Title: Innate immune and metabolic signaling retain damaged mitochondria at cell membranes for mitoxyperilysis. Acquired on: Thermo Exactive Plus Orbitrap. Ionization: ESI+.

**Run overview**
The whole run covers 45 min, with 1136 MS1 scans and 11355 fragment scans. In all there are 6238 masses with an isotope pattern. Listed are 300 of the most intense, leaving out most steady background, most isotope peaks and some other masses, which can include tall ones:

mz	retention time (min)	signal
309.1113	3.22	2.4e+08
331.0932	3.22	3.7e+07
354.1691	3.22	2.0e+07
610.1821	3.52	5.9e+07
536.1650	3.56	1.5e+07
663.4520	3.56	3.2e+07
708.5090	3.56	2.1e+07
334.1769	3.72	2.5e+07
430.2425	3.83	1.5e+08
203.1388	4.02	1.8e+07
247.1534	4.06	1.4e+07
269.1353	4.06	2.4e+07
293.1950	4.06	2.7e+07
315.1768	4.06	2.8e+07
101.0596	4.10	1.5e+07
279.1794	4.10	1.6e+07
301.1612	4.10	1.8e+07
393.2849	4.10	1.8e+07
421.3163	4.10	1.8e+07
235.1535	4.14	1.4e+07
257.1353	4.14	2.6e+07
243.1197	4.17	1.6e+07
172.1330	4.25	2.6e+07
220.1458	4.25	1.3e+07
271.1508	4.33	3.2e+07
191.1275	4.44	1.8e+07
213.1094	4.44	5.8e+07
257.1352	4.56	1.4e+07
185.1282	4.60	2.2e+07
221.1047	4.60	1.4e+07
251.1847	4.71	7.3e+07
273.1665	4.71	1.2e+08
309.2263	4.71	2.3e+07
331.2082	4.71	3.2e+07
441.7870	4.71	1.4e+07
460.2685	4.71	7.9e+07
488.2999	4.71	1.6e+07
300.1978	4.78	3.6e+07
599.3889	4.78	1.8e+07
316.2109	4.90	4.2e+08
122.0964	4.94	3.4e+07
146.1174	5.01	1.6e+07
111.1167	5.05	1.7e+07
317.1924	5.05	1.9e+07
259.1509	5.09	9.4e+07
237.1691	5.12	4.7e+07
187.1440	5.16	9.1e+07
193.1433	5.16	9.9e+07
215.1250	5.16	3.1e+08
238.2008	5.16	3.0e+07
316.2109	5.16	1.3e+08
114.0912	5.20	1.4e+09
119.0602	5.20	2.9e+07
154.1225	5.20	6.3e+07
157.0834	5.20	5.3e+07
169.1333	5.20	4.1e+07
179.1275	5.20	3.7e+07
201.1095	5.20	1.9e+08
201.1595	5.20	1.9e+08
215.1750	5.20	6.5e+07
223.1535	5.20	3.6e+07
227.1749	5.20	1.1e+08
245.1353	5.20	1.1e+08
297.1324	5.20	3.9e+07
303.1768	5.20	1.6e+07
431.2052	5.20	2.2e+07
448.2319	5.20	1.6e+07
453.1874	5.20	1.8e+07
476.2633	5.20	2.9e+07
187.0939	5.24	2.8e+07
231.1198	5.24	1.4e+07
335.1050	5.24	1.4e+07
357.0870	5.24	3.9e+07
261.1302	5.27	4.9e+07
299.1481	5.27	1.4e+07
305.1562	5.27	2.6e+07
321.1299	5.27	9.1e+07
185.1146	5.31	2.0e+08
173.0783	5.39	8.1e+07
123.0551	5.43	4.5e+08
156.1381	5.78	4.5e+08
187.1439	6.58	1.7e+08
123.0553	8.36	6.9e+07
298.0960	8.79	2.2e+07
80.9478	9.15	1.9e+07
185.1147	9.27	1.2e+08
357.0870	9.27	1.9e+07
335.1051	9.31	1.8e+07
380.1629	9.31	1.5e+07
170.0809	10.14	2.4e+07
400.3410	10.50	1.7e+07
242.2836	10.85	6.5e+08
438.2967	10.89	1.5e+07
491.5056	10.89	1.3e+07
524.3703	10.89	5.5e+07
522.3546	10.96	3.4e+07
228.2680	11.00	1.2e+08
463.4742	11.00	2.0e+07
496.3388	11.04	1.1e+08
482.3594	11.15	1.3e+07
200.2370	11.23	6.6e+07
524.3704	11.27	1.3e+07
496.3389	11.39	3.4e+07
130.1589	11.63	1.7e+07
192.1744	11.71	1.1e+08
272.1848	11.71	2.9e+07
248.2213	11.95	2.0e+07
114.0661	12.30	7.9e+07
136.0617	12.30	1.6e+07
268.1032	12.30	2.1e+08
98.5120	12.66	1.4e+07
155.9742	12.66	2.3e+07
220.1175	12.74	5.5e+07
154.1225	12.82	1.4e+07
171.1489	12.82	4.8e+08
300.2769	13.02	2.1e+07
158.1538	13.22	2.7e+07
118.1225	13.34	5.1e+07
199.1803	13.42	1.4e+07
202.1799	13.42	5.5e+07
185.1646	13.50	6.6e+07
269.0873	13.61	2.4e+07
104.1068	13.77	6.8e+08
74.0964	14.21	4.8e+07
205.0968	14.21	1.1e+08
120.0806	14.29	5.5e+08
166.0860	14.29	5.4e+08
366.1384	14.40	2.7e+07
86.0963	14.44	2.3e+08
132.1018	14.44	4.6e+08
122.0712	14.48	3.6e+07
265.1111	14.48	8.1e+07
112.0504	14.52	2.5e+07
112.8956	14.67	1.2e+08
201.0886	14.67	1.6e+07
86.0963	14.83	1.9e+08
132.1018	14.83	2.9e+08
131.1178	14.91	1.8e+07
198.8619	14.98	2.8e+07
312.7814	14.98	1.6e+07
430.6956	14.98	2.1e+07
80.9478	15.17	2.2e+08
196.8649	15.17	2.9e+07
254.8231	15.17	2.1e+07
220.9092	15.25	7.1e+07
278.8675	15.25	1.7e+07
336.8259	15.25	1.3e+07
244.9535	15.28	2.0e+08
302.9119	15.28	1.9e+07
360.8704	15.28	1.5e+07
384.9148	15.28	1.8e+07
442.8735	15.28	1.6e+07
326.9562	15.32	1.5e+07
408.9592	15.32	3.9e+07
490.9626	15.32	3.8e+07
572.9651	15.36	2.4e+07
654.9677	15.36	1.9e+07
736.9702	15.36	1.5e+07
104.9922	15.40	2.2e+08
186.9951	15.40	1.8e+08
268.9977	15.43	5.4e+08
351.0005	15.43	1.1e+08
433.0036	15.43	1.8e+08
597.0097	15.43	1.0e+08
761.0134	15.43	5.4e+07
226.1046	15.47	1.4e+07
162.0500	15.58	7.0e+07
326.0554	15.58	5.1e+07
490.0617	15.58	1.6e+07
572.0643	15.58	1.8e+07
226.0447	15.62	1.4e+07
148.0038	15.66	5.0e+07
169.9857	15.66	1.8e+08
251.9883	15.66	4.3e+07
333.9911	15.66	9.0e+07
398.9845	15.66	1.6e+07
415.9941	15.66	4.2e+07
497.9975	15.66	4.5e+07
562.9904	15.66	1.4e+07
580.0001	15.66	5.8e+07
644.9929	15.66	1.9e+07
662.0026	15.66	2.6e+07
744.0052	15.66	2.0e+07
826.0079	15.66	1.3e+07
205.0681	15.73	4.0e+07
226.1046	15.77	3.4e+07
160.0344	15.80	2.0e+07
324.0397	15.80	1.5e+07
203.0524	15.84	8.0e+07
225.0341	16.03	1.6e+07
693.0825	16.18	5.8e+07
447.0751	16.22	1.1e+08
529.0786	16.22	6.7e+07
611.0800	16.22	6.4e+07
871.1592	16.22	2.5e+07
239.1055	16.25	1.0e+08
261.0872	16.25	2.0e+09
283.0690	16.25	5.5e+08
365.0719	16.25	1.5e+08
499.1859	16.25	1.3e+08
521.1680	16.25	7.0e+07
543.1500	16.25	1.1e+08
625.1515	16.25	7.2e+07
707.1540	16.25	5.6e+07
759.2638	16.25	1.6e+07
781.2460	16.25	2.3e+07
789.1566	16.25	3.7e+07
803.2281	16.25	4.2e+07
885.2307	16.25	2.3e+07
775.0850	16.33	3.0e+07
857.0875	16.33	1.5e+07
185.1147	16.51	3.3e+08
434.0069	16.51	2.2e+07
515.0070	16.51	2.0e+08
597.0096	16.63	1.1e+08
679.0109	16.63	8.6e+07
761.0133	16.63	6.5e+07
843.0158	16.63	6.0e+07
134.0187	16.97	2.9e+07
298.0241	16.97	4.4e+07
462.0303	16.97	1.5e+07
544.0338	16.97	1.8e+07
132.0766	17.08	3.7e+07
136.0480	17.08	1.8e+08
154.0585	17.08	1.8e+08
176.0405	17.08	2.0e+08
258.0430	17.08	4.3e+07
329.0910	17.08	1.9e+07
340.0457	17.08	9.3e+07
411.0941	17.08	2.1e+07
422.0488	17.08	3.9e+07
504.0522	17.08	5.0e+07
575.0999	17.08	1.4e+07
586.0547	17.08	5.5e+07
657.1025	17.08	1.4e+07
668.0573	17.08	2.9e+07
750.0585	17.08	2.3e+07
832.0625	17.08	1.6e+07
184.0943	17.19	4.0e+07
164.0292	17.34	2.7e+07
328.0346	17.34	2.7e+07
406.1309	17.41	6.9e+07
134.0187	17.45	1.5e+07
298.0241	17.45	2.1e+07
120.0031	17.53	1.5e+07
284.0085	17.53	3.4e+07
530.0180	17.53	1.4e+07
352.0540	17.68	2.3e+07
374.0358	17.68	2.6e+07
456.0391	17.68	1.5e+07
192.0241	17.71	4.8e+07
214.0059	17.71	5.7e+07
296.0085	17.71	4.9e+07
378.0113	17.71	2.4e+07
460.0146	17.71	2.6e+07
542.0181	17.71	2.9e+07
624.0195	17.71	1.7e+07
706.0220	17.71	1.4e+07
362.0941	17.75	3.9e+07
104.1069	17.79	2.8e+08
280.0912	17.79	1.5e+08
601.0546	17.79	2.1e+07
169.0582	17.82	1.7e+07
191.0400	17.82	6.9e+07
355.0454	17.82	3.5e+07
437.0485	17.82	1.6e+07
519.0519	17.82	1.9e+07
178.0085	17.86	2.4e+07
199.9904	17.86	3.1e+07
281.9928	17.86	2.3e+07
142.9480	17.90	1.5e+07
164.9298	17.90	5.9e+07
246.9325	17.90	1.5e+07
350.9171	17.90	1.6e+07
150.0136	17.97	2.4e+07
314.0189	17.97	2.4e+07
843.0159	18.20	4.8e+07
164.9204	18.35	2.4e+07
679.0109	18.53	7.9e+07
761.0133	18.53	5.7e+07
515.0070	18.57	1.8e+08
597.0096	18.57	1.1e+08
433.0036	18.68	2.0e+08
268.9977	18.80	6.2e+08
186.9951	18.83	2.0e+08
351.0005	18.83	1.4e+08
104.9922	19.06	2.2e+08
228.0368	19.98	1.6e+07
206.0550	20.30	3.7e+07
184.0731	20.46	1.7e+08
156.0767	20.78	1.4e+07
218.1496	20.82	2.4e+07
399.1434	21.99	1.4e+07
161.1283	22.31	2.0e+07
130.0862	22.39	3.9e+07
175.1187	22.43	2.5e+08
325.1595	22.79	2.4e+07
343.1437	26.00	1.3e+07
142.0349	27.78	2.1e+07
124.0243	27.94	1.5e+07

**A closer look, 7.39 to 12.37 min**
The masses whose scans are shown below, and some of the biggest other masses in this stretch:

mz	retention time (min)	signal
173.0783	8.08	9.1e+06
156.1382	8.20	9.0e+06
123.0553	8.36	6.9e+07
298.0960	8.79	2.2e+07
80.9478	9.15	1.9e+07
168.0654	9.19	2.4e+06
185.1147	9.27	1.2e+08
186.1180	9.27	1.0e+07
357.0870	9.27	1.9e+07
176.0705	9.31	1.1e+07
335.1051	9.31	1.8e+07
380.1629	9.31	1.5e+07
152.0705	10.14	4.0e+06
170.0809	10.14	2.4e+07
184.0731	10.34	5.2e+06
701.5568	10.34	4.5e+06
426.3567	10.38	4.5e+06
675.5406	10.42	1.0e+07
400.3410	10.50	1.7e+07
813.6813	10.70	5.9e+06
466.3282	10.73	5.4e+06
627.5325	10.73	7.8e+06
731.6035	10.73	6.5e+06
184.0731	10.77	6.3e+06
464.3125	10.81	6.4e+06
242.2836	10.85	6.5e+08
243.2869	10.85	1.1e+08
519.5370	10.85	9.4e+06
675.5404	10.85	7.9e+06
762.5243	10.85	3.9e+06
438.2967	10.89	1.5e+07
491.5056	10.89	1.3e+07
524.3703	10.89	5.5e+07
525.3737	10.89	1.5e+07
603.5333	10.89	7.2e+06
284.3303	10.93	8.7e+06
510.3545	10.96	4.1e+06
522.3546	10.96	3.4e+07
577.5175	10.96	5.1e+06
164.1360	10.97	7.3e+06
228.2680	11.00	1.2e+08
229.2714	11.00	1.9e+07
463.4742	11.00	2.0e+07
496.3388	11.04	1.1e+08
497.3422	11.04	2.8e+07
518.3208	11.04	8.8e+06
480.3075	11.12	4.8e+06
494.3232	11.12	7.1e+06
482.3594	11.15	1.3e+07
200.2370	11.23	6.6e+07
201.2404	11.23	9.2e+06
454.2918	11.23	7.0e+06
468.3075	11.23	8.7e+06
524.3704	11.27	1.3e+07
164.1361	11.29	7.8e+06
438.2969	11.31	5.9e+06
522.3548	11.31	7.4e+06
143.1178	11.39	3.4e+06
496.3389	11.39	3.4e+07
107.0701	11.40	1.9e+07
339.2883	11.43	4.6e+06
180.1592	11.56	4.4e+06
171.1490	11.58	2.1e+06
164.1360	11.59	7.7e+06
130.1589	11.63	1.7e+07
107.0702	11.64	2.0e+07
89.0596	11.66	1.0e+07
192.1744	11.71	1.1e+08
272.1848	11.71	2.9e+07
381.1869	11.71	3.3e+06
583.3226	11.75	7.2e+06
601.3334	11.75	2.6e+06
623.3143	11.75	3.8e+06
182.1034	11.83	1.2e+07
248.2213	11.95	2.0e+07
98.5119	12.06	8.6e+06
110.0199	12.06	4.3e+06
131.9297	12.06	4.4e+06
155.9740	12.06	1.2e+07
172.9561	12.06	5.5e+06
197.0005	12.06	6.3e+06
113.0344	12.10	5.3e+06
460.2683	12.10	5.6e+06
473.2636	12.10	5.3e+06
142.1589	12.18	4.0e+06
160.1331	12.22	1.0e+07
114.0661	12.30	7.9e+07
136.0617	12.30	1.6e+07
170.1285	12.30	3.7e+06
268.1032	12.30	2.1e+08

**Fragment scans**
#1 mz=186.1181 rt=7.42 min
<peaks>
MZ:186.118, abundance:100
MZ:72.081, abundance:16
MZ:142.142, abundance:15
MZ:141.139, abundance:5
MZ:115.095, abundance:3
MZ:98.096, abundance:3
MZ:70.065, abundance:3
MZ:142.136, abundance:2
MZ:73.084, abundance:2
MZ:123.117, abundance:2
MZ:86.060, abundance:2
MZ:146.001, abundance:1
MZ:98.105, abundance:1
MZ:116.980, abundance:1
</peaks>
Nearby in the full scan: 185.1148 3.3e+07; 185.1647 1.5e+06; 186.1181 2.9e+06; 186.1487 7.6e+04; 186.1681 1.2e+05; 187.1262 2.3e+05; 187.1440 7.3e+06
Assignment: By mass alone: 141.139 C8H17N2+, 123.117 C9H15+. No confident formula. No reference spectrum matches.

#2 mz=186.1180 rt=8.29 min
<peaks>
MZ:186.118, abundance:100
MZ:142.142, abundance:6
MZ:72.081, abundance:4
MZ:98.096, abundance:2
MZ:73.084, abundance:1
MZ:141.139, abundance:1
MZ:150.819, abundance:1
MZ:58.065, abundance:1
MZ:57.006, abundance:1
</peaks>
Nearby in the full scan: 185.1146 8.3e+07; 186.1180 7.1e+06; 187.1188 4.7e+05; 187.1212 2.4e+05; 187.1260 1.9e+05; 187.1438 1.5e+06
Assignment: By mass alone: 141.139 C8H17N2+. No confident formula. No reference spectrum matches.

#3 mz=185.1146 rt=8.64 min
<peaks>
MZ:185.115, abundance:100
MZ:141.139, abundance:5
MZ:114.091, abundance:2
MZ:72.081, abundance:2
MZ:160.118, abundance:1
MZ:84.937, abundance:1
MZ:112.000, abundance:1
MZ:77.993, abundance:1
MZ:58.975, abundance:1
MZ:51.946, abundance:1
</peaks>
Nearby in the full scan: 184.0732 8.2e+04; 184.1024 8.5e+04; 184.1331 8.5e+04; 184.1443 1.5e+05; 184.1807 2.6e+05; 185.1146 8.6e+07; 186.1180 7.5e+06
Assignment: By mass alone: 114.091 C6H12NO+. No confident formula. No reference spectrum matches.

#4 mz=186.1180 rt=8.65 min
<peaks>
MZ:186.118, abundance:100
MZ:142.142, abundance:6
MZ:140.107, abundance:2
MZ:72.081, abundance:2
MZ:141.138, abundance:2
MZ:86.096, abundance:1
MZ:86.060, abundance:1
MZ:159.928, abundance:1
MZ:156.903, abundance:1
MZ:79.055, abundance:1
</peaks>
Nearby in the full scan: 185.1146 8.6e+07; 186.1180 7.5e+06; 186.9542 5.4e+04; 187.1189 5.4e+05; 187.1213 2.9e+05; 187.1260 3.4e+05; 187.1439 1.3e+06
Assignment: By mass alone: 141.138 C8H17N2+. No confident formula. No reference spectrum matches.

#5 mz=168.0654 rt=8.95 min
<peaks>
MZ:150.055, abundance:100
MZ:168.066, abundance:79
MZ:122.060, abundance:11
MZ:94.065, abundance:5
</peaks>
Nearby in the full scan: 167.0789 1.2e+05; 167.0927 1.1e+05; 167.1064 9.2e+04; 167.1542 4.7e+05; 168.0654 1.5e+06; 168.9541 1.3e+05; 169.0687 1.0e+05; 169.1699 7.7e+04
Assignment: C8H10NO3+; most likely C8H9NO3 as [M+H]+. No structure assigned. Confidence 1.00. Likely class: Pyridines and derivatives.
Assigned peaks:
- 168.066: precursor
- 150.055: C8H8NO2+ (H2O lost)
- 122.060: C7H8NO+ (CH2O2 lost)
- 94.065: C6H8N+ (C2H2O3 lost)
Structure candidates for C8H9NO3 [M+H]+, most likely first:
- Pyridoxal, Cc1ncc(CO)c(C=O)c1O, p=15%
- something else, p=85%

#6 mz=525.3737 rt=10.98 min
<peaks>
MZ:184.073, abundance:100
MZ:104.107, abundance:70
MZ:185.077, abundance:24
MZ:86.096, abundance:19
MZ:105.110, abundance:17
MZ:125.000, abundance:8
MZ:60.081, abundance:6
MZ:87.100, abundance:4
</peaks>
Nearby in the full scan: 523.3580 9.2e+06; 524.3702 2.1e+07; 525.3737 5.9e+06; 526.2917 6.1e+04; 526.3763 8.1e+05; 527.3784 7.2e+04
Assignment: Ion formula C26H55NO7P+; adduct and structure open. Confidence 0.98. Likely class: Glycerophospholipids. What was isolated is the M+1 isotope of that ion.

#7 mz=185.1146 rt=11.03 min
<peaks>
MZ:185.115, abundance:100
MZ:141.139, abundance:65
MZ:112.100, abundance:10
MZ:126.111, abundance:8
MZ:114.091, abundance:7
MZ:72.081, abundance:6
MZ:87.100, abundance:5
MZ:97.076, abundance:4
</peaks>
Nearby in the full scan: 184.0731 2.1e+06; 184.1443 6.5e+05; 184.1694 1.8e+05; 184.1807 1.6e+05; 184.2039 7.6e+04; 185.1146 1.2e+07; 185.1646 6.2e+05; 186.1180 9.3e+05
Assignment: By mass alone: 114.091 C6H12NO+. No confident formula. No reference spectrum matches.

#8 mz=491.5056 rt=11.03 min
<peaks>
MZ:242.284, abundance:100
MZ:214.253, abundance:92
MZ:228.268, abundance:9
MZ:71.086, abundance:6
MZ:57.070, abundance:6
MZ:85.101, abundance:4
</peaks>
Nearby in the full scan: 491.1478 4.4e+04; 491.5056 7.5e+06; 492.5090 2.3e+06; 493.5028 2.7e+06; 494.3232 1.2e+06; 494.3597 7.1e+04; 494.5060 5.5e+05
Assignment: By mass alone: 71.086 C5H11+, 57.070 C4H9+. No confident formula. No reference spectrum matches.

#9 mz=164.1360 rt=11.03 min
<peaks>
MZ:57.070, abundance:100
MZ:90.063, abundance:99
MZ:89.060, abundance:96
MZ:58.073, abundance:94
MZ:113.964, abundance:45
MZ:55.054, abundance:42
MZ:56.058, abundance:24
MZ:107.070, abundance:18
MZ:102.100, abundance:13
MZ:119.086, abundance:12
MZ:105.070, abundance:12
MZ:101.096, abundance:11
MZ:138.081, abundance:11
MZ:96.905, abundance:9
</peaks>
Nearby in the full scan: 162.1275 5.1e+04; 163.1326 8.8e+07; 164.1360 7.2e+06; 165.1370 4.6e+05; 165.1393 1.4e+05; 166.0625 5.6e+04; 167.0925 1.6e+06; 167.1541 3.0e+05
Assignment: No confident formula. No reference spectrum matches.

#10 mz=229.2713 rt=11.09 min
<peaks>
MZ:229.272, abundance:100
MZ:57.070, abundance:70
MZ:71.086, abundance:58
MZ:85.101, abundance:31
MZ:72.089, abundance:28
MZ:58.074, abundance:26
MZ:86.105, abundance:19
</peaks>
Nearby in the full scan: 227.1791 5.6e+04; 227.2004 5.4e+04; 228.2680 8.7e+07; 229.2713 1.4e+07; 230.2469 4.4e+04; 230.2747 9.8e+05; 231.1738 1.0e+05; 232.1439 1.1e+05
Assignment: Ion formula C15H34N+; adduct and structure open. Confidence 0.98. Likely class: Organonitrogen compounds. What was isolated is the M+1 isotope of that ion.

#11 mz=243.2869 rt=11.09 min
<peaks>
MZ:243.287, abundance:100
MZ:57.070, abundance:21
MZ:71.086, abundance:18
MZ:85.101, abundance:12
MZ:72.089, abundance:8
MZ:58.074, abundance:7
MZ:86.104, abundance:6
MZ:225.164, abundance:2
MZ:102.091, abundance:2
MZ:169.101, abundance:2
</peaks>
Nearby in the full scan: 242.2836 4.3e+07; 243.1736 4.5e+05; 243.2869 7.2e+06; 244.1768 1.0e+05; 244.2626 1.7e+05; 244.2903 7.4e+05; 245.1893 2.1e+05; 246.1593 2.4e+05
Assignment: Ion formula C16H36N+; adduct and structure open. Confidence 0.98. Likely class: Organonitrogen compounds. What was isolated is the M+1 isotope of that ion.

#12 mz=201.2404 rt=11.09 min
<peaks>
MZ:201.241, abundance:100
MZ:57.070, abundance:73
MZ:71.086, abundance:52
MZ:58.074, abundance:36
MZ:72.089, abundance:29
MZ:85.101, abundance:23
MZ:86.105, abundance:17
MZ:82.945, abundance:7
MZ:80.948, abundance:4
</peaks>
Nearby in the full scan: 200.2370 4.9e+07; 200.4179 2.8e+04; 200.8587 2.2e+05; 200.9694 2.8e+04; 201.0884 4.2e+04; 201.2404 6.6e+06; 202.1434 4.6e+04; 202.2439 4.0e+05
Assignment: Ion formula C13H30N+; adduct and structure open. Confidence 0.98. Likely class: Organonitrogen compounds. What was isolated is the M+1 isotope of that ion.

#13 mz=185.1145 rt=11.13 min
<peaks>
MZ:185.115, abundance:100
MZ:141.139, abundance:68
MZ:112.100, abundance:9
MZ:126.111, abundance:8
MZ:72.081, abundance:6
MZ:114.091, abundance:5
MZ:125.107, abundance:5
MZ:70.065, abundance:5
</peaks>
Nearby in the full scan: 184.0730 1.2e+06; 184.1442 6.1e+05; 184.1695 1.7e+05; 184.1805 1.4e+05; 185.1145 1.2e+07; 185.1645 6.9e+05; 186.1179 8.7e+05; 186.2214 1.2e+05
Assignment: By mass alone: 125.107 C7H13N2+, 114.091 C6H12NO+. No confident formula. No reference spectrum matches.

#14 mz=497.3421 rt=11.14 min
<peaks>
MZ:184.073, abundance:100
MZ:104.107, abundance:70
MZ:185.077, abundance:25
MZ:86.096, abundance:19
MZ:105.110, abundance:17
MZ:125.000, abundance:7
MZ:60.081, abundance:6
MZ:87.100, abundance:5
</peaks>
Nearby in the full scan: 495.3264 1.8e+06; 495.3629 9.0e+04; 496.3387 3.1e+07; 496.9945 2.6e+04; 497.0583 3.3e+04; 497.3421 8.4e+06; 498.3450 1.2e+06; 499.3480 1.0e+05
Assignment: Ion formula C24H51NO7P+; adduct and structure open. Confidence 0.98. Likely class: Glycerophospholipids. What was isolated is the M+1 isotope of that ion.

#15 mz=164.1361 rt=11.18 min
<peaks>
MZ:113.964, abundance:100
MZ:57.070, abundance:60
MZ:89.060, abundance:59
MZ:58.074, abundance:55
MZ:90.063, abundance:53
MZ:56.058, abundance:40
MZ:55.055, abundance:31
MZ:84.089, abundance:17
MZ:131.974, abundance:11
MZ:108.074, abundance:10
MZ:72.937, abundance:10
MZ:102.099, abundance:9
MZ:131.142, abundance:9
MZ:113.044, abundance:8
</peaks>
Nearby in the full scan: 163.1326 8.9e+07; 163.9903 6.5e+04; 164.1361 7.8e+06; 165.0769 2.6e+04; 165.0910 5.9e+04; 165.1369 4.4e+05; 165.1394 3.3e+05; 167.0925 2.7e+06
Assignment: Neutral losses: C4H8 to 108.074. No confident formula. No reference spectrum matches.

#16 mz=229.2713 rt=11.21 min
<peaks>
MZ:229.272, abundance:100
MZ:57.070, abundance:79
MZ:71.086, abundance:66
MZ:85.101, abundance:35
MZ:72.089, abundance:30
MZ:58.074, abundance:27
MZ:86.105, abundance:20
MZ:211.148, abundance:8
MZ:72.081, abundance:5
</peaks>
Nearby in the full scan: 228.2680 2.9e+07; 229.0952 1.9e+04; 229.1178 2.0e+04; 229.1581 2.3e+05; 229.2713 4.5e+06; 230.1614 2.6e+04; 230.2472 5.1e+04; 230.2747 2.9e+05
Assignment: Ion formula C15H34N+; adduct and structure open. Confidence 0.98. Likely class: Organonitrogen compounds. What was isolated is the M+1 isotope of that ion.

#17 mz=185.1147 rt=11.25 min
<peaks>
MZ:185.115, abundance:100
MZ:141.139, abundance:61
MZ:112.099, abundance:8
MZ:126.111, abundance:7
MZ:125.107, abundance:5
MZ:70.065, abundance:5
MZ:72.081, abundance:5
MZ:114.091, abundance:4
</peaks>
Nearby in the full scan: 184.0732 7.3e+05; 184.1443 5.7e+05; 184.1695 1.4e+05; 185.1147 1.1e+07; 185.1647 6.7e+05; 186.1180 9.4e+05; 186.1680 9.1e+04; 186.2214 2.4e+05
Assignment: By mass alone: 125.107 C7H13N2+, 114.091 C6H12NO+. No confident formula. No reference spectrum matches.

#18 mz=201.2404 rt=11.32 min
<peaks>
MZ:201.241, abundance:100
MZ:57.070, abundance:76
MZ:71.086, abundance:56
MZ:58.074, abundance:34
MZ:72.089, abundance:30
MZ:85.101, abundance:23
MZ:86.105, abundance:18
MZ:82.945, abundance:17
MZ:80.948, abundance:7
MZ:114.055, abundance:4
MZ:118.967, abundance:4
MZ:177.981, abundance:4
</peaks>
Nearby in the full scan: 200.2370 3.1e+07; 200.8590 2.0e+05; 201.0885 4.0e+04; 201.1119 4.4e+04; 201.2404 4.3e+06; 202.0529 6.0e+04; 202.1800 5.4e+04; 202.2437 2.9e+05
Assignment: Ion formula C13H30N+; adduct and structure open. Confidence 0.98. Likely class: Organonitrogen compounds. What was isolated is the M+1 isotope of that ion.

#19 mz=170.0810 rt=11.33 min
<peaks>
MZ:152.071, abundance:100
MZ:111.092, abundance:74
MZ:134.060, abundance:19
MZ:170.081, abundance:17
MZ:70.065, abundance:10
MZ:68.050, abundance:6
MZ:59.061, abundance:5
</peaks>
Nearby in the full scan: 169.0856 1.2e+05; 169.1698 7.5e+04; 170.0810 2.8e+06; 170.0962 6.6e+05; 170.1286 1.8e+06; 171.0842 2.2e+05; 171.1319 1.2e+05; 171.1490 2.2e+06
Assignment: [M+H]+ of C8H11NO3, probably pyridoxine, Cc1ncc(CO)c(CO)c1O. Confidence 0.89. Likely class: Pyridines and derivatives.
Assigned peaks:
- 170.081: precursor
- 152.071: C8H10NO2+ (H2O lost)
- 134.060: C8H8NO+ (2 H2O lost)
- 70.065: C4H8N+
- 68.050: C4H6N+
Structure candidates for C8H11NO3 [M+H]+, most likely first:
- pyridoxine, Cc1ncc(CO)c(CO)c1O, p=89%
- something else, p=11%

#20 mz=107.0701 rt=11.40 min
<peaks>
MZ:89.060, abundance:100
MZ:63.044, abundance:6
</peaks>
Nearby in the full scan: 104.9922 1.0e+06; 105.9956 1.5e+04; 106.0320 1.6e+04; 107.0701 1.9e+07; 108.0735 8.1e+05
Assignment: Tentatively Diethylene glycol, OCCOCCO or a related isomer (C4H10O3, [M+H]+). Confidence 0.52. Likely class: Organooxygen compounds.
Assigned peaks:
- 89.060: C4H9O2+ (H2O lost)
- 63.044: C2H7O2+ (C2H4O lost)
Structure candidates for C4H10O3 [M+H]+, most likely first:
- Diethylene glycol, OCCOCCO, p=47%
- something else, p=53%

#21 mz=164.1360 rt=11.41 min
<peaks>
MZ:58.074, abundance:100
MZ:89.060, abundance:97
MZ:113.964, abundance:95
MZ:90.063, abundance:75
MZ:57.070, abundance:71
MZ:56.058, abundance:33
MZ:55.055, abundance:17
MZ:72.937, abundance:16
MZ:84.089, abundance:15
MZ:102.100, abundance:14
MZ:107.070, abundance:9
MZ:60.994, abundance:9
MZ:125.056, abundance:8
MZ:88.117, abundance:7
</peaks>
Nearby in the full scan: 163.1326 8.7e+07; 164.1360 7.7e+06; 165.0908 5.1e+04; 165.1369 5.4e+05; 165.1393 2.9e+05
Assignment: No confident formula. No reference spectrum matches.

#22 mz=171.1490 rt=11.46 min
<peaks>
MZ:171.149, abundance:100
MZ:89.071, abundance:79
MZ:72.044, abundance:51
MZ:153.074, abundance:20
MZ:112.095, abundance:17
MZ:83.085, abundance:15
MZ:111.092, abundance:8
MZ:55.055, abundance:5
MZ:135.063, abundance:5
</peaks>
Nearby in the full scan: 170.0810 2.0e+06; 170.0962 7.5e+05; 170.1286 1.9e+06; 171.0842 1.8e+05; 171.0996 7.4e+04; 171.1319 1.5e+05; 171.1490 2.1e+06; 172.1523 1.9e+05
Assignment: C9H19N2O+; most likely C9H18N2O as [M+H]+. No structure assigned. Confidence 0.89.
Assigned peaks:
- 171.149: precursor
- 111.092: C6H11N2+ (C3H8O lost)
- 89.071: C3H9N2O+ (C6H10 lost)
- 83.085: C6H11+ (C3H8N2O lost)
- 72.044: C3H6NO+ (C6H13N lost)
- 55.055: C4H7+
Structure candidates for C9H18N2O [M+H]+, most likely first:
- 3-Cyclohexyl-1,1-dimethylurea, CN(C)C(=O)NC1CCCCC1, p=28%
- something else, p=72%

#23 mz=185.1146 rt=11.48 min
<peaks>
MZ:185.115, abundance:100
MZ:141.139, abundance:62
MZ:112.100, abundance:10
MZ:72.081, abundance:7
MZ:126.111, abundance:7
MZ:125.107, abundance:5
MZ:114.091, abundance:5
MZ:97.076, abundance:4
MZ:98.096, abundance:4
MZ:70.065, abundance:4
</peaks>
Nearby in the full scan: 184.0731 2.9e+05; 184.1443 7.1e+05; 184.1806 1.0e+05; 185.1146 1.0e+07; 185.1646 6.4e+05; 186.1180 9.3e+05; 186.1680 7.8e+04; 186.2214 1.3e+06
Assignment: By mass alone: 125.107 C7H13N2+, 114.091 C6H12NO+. No confident formula. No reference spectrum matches.

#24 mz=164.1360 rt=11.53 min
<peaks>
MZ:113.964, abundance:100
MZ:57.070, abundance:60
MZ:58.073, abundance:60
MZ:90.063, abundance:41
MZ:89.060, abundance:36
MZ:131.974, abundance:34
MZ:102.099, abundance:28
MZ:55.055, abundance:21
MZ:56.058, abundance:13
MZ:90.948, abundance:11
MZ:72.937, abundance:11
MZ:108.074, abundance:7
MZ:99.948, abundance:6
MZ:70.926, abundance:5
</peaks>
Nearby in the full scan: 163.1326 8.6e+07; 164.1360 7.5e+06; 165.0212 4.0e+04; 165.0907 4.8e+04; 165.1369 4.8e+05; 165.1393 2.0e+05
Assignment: No confident formula. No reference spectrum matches.

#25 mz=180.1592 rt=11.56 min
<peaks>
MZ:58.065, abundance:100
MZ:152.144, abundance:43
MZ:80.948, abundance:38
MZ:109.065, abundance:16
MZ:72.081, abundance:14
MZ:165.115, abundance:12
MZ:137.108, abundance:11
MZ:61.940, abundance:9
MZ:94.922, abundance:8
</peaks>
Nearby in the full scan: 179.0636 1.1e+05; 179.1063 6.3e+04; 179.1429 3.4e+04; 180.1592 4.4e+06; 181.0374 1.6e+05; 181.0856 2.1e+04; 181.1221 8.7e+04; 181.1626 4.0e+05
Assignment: No confident formula. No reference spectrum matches.

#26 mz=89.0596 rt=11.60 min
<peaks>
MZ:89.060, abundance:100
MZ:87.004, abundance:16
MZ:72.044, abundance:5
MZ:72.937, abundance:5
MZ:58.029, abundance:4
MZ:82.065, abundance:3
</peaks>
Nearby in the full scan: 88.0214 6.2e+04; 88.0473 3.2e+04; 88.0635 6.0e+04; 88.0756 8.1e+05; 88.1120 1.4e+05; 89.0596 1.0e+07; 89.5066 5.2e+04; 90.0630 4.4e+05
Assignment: Ion formula probably C4H9O2+. This ion alone may not settle the call.

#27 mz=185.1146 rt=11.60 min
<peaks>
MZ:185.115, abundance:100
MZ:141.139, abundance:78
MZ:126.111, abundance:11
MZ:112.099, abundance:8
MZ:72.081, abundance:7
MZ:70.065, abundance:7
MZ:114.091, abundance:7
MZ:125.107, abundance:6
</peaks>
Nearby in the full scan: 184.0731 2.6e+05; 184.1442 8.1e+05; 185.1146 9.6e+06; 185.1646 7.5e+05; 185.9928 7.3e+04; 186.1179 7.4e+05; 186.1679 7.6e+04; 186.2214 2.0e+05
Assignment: By mass alone: 125.107 C7H13N2+, 114.091 C6H12NO+. No confident formula. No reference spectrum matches.

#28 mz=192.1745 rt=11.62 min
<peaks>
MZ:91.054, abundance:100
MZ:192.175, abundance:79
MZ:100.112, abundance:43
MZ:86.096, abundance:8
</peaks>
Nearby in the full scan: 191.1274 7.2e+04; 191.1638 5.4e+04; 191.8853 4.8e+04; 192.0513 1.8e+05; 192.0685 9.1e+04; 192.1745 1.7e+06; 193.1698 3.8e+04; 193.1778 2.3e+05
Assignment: [M]+ of C13H22N, probably Benzyl-triethylammonium, CC[N+](CC)(CC)Cc1ccccc1. Confidence 0.74. Likely class: Benzene and substituted derivatives.
Assigned peaks:
- 192.175: precursor
- 100.112: C6H14N+ (C7H8 lost)
- 91.054: C7H7+ benzyl/tropylium
- 86.096: C5H12N+
Structure candidates for C13H22N [M]+, most likely first:
- Benzyl-triethylammonium, CC[N+](CC)(CC)Cc1ccccc1, p=74%
- something else, p=26%

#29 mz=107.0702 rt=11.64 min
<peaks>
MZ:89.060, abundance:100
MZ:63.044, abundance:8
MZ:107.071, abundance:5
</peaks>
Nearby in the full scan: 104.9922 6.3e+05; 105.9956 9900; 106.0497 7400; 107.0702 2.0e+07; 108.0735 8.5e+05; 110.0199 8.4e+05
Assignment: Tentatively Diethylene glycol, OCCOCCO or a related isomer (C4H10O3, [M+H]+). Confidence 0.52. Likely class: Organooxygen compounds.
Assigned peaks:
- 107.071: precursor
- 89.060: C4H9O2+ (H2O lost)
- 63.044: C2H7O2+ (C2H4O lost)
Structure candidates for C4H10O3 [M+H]+, most likely first:
- Diethylene glycol, OCCOCCO, p=47%
- something else, p=53%

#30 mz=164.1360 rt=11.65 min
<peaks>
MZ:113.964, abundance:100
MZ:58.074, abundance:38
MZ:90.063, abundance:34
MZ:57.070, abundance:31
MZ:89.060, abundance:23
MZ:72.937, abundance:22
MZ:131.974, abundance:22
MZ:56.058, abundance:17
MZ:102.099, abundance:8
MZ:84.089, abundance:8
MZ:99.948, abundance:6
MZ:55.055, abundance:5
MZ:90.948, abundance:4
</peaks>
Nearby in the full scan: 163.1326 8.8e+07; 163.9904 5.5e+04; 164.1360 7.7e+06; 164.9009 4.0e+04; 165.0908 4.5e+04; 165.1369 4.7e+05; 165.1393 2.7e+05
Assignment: No confident formula. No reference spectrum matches.

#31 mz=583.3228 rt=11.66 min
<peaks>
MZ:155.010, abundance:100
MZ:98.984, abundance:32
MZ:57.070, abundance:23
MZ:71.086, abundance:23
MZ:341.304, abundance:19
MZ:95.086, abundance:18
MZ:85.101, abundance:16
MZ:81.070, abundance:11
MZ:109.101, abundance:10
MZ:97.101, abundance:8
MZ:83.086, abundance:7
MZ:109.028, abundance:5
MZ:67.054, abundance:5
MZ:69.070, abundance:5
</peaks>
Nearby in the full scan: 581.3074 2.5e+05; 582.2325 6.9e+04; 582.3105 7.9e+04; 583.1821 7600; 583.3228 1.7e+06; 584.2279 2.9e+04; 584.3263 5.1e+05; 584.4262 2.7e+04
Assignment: Tentatively the lipid LPI 18:0 (C27H53O12P, [M+H-H2O]+). Confidence 0.52.
Assigned peaks:
- 341.304: C21H41O3+
- 155.010: C3H8O5P+
- 109.101: C8H13+
- 109.028: C6H5O2+
- 98.984: H4O4P+
- 97.101: C7H13+
- 95.086: C7H11+
- 85.101: C6H13+
- 83.086: C6H11+
- 81.070: C6H9+
- 71.086: C5H11+
- 69.070: C5H9+
- 67.054: C5H7+
- 57.070: C4H9+

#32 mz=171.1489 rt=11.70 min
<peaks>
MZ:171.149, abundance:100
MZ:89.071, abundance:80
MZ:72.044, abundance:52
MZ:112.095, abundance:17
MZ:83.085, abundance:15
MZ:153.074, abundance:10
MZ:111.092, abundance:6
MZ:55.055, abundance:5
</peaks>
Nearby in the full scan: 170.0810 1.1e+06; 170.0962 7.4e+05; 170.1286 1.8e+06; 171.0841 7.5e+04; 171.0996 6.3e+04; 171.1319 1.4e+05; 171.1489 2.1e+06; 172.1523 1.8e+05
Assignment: C9H19N2O+; most likely C9H18N2O as [M+H]+. No structure assigned. Confidence 0.89.
Assigned peaks:
- 171.149: precursor
- 111.092: C6H11N2+ (C3H8O lost)
- 89.071: C3H9N2O+ (C6H10 lost)
- 83.085: C6H11+ (C3H8N2O lost)
- 72.044: C3H6NO+ (C6H13N lost)
- 55.055: C4H7+
Structure candidates for C9H18N2O [M+H]+, most likely first:
- 3-Cyclohexyl-1,1-dimethylurea, CN(C)C(=O)NC1CCCCC1, p=28%
- something else, p=72%

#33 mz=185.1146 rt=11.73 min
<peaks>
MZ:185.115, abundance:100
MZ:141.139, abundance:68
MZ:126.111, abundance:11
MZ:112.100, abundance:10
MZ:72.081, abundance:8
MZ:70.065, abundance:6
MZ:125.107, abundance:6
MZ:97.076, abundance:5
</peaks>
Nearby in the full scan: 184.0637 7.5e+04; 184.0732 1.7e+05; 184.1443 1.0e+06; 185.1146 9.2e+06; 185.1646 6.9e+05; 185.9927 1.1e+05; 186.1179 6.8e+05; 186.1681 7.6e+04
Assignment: By mass alone: 125.107 C7H13N2+. No confident formula. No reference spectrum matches.

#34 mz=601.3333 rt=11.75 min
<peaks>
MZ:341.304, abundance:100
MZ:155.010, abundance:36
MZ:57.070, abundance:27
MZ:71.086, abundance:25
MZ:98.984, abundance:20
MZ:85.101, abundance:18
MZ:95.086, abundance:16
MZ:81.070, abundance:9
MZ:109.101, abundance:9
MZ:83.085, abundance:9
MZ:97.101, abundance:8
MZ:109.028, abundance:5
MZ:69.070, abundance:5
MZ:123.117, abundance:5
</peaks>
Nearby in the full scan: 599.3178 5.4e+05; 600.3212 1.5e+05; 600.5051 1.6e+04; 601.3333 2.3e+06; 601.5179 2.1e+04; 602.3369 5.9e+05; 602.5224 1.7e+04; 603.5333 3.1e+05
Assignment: Appears at about the same time as scan 31, and together they fit one molecule, C27H53O12P, as [M+H-H2O]+ there and [M+H]+ here. Lipid LPI 18:0 (C27H53O12P, [M+H]+); chains and positions are not fixed. Confidence 0.95.
Assigned peaks:
- 341.304: C21H41O3+
- 155.010: C3H8O5P+
- 123.117: C9H15+
- 109.101: C8H13+
- 109.028: C6H5O2+
- 98.984: H4O4P+
- 97.101: C7H13+
- 95.086: C7H11+
- 85.101: C6H13+
- 83.085: C6H11+
- 81.070: C6H9+
- 71.086: C5H11+
- 69.070: C5H9+
- 57.070: C4H9+

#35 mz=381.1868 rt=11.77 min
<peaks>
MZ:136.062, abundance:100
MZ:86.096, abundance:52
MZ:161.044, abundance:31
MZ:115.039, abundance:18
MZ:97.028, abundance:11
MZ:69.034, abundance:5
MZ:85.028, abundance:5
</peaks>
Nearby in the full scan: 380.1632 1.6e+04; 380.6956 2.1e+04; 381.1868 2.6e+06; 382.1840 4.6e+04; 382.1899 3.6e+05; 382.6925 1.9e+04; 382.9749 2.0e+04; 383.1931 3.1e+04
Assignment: C16H25N6O5+; most likely C16H24N6O5 as [M+H]+. No structure assigned. Confidence 0.98. Likely class: Purine nucleosides.
Assigned peaks:
- 161.044: C6H9O5+
- 136.062: C5H6N5+
- 115.039: C5H7O3+
- 97.028: C5H5O2+
- 86.096: C5H12N+
- 85.028: C4H5O2+
- 69.034: C4H5O+
Structure candidates for C16H24N6O5 [M+H]+, most likely first:
- CC(C)CC(N)C(=O)OC1C(O)C(CO)OC1n1cnc2c(N)ncnc21, p=8%
- CC(C)CC(N)C(=O)OC1C(CO)OC(n2cnc3c(N)ncnc32)C1O (in silico), p=5%
- something else, p=87%

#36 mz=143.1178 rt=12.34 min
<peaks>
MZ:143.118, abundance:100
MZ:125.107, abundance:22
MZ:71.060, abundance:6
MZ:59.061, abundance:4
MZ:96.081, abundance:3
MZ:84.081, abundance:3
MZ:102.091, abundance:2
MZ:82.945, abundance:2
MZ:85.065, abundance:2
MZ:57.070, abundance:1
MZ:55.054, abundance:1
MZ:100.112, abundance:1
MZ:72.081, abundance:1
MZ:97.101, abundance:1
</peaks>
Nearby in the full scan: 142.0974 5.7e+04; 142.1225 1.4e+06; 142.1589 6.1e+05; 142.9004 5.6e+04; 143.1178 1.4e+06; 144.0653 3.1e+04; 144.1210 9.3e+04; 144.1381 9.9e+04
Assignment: Ion formula C7H15N2O+; adduct and structure open. Confidence 0.92.
Assigned peaks:
- 143.118: precursor
- 125.107: C7H13N2+ (H2O lost)
- 102.091: C5H12NO+ (C2H3N lost)
- 100.112: C6H14N+ (HNCO lost)
- 96.081: C6H10N+ (CH5NO lost)
- 85.065: C5H9O+ (C2H6N2 lost)
- 84.081: C5H10N+ (C2H5NO lost)
- 72.081: C4H10N+ (C3H5NO lost)
- 71.060: C3H7N2+ (C4H8O lost)
- 59.061: C2H7N2+ (C5H8O lost)
- 57.070: C4H9+ (C3H6N2O lost)
- 55.054: C4H7+ (C3H8N2O lost)

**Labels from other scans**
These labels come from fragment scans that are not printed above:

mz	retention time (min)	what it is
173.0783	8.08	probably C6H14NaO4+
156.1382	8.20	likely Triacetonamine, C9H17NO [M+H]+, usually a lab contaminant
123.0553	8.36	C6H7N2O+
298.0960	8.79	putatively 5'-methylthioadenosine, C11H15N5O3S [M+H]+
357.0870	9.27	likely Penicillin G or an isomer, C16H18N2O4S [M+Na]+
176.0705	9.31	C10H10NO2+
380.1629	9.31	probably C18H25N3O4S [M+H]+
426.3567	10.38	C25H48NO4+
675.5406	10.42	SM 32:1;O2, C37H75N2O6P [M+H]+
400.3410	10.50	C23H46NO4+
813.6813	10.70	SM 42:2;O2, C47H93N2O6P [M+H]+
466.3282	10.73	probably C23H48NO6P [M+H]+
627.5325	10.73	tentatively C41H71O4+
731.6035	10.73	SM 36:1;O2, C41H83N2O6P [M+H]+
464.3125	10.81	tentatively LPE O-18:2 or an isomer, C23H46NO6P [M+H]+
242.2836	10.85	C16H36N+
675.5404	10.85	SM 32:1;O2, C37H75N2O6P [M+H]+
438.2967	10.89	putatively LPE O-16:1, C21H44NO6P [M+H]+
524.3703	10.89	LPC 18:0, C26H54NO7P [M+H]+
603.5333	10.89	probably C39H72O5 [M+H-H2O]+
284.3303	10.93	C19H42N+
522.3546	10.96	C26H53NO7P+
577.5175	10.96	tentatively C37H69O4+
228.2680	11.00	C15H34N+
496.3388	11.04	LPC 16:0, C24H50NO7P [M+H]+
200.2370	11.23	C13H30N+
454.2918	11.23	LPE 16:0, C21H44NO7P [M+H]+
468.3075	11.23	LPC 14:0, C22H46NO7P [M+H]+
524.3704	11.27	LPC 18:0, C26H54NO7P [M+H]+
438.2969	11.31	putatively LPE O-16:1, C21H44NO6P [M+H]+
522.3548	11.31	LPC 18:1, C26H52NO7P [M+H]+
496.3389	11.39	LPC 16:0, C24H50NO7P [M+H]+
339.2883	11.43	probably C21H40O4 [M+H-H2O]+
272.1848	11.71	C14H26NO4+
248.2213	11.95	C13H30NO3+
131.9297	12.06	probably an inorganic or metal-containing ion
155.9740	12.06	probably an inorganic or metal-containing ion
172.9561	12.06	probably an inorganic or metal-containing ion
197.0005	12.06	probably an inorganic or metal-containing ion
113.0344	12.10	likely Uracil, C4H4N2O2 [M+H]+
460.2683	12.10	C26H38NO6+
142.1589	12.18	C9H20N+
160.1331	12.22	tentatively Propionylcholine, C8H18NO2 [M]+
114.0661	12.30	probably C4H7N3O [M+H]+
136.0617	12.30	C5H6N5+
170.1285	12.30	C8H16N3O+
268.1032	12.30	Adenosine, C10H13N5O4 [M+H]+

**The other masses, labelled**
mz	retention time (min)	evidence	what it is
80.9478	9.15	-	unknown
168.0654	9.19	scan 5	probably C8H9NO3 [M+H]+
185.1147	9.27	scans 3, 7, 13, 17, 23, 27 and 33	unknown
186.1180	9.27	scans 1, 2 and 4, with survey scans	probably an isotope peak of 185.1147
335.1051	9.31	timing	probably [M+H]+ of the molecule that gives 357.0870 (likely Penicillin G or an isomer)
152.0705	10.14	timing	probably [M+H-H2O]+ of the molecule that gives 170.0809 (likely pyridoxine)
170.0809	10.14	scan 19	likely pyridoxine, C8H11NO3 [M+H]+
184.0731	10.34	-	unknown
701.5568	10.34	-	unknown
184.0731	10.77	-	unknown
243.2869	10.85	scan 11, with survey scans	probably an isotope peak of 242.2836
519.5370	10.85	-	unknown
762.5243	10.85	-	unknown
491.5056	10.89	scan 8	unknown
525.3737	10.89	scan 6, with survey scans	probably an isotope peak of 524.3703
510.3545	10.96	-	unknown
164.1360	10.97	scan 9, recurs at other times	unknown (perhaps background, or a peak's tail)
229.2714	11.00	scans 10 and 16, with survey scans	probably an isotope peak of 228.2680
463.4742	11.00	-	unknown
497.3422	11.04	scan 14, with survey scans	probably an isotope peak of 496.3388
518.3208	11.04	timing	probably [M+Na]+ of the molecule that gives 496.3388 (LPC 16:0)
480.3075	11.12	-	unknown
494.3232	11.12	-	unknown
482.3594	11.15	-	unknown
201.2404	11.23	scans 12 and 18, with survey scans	probably an isotope peak of 200.2370
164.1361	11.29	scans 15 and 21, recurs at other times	unknown (perhaps background, or a peak's tail)
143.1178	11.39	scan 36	C7H15N2O+
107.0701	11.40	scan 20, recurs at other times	tentatively Diethylene glycol or an isomer, C4H10O3 [M+H]+, usually a lab contaminant (perhaps background, or a peak's tail)
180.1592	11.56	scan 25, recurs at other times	unknown (perhaps background, or a peak's tail)
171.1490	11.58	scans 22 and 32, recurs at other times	probably C9H18N2O [M+H]+ (perhaps background, or a peak's tail)
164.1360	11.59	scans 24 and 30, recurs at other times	unknown (perhaps background, or a peak's tail)
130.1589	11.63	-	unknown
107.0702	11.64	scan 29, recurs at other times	tentatively Diethylene glycol or an isomer, C4H10O3 [M+H]+, usually a lab contaminant (perhaps background, or a peak's tail)
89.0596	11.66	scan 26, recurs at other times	tentatively C4H9O2+ (perhaps background, or a peak's tail)
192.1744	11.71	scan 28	likely Benzyl-triethylammonium, C13H22N [M]+, usually a lab contaminant
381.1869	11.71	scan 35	probably C16H24N6O5 [M+H]+
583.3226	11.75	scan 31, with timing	probably [M+H-H2O]+ of the molecule that gives 601.3334 (LPI 18:0)
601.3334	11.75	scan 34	LPI 18:0, C27H53O12P [M+H]+
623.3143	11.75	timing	probably [M+Na]+ of the molecule that gives 601.3334 (LPI 18:0)
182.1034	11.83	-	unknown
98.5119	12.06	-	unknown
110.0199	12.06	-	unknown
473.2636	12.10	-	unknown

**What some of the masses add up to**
- At 9.27 min, 2 masses probably come from one molecule, likely Penicillin G or an isomer (C16H18N2O4S): 357.0870 [M+Na]+ and 335.1051 [M+H]+.
- At 10.14 min, 2 masses probably come from one molecule, likely pyridoxine (C8H11NO3): 170.0809 [M+H]+ and 152.0705 [M+H-H2O]+.
- At 11.04 min, 2 masses probably come from one molecule, LPC 16:0 (C24H50NO7P): 496.3388 [M+H]+ and 518.3208 [M+Na]+.
- At 11.75 min, 3 masses probably come from one molecule, LPI 18:0 (C27H53O12P): 601.3334 [M+H]+, 623.3143 [M+Na]+ and 583.3226 [M+H-H2O]+.